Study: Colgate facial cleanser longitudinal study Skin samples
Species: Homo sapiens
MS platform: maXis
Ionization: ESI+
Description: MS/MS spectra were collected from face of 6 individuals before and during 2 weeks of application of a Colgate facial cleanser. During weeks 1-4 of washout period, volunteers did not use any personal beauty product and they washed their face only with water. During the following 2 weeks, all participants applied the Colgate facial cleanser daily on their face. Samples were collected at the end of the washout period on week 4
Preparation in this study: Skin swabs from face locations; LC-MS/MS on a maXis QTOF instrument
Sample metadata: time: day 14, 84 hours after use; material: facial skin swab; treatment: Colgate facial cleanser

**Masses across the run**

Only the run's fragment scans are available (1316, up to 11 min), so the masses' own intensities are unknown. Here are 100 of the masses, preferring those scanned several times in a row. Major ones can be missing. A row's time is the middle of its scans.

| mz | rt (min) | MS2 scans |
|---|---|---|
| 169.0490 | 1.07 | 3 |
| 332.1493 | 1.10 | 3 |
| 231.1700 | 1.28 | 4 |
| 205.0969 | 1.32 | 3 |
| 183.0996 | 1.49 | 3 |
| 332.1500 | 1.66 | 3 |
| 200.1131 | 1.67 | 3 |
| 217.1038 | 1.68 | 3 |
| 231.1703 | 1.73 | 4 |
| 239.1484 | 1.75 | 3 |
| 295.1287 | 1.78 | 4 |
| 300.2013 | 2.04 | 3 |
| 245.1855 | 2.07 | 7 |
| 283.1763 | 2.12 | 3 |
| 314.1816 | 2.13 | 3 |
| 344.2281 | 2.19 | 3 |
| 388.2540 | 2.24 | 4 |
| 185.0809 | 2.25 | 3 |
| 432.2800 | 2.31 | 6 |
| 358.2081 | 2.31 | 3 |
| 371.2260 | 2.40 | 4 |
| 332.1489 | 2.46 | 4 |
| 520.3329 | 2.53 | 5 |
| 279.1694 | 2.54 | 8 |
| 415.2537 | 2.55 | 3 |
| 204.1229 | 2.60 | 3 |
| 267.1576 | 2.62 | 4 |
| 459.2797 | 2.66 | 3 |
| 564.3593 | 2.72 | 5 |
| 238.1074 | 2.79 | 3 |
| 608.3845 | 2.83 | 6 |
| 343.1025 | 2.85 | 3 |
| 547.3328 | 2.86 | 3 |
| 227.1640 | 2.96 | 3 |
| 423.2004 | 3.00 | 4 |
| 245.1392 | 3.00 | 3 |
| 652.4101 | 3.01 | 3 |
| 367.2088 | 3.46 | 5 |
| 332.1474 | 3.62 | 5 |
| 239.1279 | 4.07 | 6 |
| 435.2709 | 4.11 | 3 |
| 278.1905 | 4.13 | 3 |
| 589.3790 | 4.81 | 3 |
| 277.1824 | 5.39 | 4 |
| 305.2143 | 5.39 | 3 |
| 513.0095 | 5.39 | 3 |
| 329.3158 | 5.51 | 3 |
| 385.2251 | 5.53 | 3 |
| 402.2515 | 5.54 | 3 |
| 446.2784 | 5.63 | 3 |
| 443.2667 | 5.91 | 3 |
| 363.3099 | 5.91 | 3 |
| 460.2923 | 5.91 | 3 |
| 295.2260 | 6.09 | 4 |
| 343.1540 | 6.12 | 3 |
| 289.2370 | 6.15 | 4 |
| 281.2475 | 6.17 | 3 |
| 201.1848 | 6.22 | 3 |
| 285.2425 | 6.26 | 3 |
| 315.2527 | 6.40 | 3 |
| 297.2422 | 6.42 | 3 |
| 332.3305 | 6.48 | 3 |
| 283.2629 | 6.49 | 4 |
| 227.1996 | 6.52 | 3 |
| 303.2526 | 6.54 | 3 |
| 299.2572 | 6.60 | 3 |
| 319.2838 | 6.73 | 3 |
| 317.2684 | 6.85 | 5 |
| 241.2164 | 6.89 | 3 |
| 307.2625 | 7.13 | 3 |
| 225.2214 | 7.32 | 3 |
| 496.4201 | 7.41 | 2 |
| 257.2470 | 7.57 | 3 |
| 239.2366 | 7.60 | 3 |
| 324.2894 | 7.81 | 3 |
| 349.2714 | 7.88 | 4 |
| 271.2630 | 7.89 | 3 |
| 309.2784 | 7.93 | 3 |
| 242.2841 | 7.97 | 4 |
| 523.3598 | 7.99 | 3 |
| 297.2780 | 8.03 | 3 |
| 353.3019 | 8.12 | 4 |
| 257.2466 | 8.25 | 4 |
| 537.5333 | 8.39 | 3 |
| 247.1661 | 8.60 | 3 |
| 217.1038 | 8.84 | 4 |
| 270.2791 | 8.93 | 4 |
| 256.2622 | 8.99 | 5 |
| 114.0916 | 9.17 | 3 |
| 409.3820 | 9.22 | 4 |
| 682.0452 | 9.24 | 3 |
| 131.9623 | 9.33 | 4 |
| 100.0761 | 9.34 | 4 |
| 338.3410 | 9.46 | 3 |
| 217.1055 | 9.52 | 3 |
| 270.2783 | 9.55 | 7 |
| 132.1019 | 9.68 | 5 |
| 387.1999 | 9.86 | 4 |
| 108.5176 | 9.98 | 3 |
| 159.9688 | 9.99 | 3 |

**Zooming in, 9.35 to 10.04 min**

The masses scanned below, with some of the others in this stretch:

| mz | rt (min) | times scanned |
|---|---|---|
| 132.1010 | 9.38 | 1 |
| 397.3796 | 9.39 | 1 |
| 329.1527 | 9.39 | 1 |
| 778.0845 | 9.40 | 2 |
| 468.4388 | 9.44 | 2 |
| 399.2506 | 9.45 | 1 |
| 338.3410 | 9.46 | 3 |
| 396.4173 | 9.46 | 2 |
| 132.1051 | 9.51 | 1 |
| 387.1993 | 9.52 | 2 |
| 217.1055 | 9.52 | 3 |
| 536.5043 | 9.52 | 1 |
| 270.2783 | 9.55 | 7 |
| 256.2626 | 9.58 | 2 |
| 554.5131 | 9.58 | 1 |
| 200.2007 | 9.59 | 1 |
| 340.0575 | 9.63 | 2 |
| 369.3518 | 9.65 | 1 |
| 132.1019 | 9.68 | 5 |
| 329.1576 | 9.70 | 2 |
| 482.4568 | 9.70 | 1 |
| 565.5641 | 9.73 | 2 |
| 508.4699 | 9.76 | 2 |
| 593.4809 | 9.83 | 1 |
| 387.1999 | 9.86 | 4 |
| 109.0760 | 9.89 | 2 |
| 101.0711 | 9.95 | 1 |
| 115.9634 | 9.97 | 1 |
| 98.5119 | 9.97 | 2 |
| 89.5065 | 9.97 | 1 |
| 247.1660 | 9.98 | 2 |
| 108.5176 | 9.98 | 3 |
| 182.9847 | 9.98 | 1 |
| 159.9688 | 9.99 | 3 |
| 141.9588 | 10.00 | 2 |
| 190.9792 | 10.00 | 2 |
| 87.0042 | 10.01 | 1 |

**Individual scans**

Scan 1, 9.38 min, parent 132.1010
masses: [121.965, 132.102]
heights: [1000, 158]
Ion formula C6H14NO2+; adduct and structure open. This scan alone may not settle the call. Some main peaks are unassigned, so the spectrum may be mixed.

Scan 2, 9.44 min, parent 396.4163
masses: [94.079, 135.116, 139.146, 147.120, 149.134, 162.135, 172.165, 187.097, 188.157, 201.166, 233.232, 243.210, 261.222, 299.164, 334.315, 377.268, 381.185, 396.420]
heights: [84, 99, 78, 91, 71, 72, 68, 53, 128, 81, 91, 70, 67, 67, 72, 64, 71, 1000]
Tentative composition C26H54NO+. This scan alone may not settle the call.

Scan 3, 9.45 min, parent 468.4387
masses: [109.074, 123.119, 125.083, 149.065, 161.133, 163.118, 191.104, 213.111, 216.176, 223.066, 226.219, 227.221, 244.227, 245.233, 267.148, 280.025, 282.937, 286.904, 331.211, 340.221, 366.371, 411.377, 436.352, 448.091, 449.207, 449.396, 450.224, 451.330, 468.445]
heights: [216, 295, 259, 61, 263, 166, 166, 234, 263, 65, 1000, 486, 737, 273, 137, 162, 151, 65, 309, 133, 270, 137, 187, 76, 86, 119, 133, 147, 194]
Tentative composition C29H58NO3+. This scan alone may not settle the call.

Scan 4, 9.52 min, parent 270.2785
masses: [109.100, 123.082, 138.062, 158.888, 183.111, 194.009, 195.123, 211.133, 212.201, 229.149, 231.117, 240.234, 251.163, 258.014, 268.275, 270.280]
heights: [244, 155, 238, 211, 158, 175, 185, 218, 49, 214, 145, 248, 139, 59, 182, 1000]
Tentative composition C17H36NO+.

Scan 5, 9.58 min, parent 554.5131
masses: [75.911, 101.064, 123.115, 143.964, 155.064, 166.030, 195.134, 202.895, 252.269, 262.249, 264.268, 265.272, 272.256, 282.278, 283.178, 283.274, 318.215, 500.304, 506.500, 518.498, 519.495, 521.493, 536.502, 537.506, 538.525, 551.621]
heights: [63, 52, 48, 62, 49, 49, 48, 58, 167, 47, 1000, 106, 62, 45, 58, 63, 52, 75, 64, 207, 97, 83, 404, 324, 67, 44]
C34H68NO4+; most likely C34H67NO4 as [M+H]+. No structure assigned. This scan alone may not settle the call. (p = 0.92).
Peak assignments:
252.269 C17H34N+
264.268 C18H34N+
272.256 C16H34NO2+
282.278 C18H36NO+
536.502 C34H66NO3+ loss of H2O

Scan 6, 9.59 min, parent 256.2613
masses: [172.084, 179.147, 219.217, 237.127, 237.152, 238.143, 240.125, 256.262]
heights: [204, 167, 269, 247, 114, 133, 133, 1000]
Tentative composition C16H34NO+. This scan alone may not settle the call. Some main peaks are unassigned, so the spectrum may be mixed.

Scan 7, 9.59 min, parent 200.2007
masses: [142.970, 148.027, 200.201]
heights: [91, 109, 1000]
Tentative composition C12H26NO+. This scan alone may not settle the call.

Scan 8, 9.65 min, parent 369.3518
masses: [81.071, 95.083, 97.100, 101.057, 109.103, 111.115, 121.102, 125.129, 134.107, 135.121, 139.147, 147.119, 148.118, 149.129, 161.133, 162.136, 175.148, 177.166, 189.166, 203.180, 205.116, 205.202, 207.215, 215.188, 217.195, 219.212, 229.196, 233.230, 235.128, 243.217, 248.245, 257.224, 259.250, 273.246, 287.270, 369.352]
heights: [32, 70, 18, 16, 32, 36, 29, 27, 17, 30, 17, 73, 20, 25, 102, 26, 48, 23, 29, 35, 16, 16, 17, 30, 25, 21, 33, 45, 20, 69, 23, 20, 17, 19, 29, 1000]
Ion formula C27H45+; adduct and structure open.

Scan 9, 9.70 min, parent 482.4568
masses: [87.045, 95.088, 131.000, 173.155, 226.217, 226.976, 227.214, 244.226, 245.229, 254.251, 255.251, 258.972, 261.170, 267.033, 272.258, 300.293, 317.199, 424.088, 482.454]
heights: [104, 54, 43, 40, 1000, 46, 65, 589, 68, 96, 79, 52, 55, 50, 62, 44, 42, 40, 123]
C30H60NO3+; most likely C30H59NO3 as [M+H]+. No structure assigned. (p = 0.89). Class: Fatty Acyls. This scan alone may not settle the call.
Peak assignments:
87.045 C4H7O2+
226.217 C14H28NO+
244.226 C14H30NO2+
272.258 C16H34NO2+
482.454 C30H60NO3+ (precursor)

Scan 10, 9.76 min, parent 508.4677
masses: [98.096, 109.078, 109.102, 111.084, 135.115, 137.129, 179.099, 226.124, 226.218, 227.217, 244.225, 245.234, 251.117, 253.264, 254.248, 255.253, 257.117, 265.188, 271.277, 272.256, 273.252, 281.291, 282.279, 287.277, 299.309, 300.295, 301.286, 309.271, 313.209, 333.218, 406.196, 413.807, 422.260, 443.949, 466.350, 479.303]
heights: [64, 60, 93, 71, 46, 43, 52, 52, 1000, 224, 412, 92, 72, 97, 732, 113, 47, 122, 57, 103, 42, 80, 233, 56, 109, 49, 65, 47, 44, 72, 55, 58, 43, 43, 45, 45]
Tentative composition C32H62NO3+. This scan alone may not settle the call.

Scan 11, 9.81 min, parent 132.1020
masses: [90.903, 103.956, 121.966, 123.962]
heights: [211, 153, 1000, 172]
Tentative composition C6H14NO2+. Some main peaks are unassigned, so the spectrum may be mixed.

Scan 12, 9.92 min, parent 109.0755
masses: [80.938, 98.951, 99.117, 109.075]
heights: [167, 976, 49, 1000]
Tentative composition C6H9N2+. This scan alone may not settle the call.

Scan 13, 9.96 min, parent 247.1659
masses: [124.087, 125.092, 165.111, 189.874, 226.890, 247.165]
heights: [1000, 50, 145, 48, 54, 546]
Ion formula C12H19N6+; adduct and structure open. This scan alone may not settle the call. (p = 0.97).
Peak assignments:
124.087 C6H10N3+ loss of C6H9N3
247.165 C12H19N6+ (precursor)

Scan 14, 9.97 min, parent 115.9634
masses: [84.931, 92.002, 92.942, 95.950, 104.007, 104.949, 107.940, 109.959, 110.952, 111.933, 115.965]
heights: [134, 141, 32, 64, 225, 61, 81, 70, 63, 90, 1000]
Likely inorganic or metal-containing ion. This scan alone may not settle the call. (p = 0.72)

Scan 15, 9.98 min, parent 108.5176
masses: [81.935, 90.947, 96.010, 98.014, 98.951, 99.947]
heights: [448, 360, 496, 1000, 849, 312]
Likely inorganic or metal-containing ion. This scan alone may not settle the call. (p = 0.74)

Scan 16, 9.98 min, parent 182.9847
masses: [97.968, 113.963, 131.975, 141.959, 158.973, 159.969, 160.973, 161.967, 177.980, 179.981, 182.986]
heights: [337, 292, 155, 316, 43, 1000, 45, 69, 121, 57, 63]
Likely inorganic or metal-containing ion. (p = 0.80)

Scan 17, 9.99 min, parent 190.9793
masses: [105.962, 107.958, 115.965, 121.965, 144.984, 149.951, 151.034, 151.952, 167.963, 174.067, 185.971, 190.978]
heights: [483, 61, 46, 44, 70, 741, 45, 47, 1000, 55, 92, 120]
Likely inorganic or metal-containing ion. (p = 0.80)

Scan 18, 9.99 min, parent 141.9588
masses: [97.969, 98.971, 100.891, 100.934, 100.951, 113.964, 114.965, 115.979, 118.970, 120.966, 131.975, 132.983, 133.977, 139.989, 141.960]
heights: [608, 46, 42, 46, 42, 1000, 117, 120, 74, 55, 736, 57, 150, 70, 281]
Likely inorganic or metal-containing ion. (p = 0.80)

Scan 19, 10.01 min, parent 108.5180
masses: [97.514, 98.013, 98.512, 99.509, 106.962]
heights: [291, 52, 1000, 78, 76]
Likely inorganic or metal-containing ion. This scan alone may not settle the call. (p = 0.72)

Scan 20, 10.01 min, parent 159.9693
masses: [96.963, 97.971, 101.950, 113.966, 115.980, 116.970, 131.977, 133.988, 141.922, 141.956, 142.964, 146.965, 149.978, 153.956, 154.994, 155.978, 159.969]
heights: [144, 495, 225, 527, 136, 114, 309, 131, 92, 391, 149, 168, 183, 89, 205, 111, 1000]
Tentative composition C4H2NO4S+. This scan alone may not settle the call.

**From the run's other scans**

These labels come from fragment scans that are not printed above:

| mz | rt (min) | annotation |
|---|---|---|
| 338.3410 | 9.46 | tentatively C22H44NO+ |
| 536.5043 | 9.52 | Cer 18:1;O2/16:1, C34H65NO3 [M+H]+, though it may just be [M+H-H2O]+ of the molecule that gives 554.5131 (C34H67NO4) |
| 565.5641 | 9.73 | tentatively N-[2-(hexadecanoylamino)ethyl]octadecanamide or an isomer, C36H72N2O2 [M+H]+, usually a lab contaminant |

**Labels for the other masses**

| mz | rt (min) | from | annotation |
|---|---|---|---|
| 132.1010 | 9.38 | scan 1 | probably C6H14NO2+ (the spectrum may be mixed) |
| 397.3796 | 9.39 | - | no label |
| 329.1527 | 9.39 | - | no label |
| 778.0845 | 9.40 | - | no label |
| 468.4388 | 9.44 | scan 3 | tentatively C29H58NO3+ |
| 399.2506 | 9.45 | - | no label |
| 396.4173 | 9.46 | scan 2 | tentatively C26H54NO+ |
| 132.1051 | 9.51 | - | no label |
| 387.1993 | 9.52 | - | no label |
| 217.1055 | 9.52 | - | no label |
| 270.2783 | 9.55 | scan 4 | tentatively C17H36NO+ |
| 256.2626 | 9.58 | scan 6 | tentatively C16H34NO+ (the spectrum may be mixed) |
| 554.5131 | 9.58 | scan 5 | probably C34H67NO4 [M+H]+ |
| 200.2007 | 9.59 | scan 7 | tentatively C12H26NO+ |
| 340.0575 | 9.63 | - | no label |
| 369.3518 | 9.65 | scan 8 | probably C27H45+ |
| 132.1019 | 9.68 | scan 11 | tentatively C6H14NO2+ (the spectrum may be mixed) |
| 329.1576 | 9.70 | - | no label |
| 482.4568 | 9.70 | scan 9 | probably C30H59NO3 [M+H]+ |
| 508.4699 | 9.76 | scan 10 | tentatively C32H62NO3+ |
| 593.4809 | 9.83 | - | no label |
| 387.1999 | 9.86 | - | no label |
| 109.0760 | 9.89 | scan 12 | tentatively C6H9N2+ |
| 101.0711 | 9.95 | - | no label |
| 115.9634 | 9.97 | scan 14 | probably an inorganic or metal-containing ion |
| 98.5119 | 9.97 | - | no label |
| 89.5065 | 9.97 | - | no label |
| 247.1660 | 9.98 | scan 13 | probably C12H19N6+ |
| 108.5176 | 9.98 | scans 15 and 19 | probably an inorganic or metal-containing ion |
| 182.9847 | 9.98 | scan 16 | probably an inorganic or metal-containing ion |
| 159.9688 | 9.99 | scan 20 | tentatively C4H2NO4S+ |
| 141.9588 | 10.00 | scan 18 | probably an inorganic or metal-containing ion |
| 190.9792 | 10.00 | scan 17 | probably an inorganic or metal-containing ion |
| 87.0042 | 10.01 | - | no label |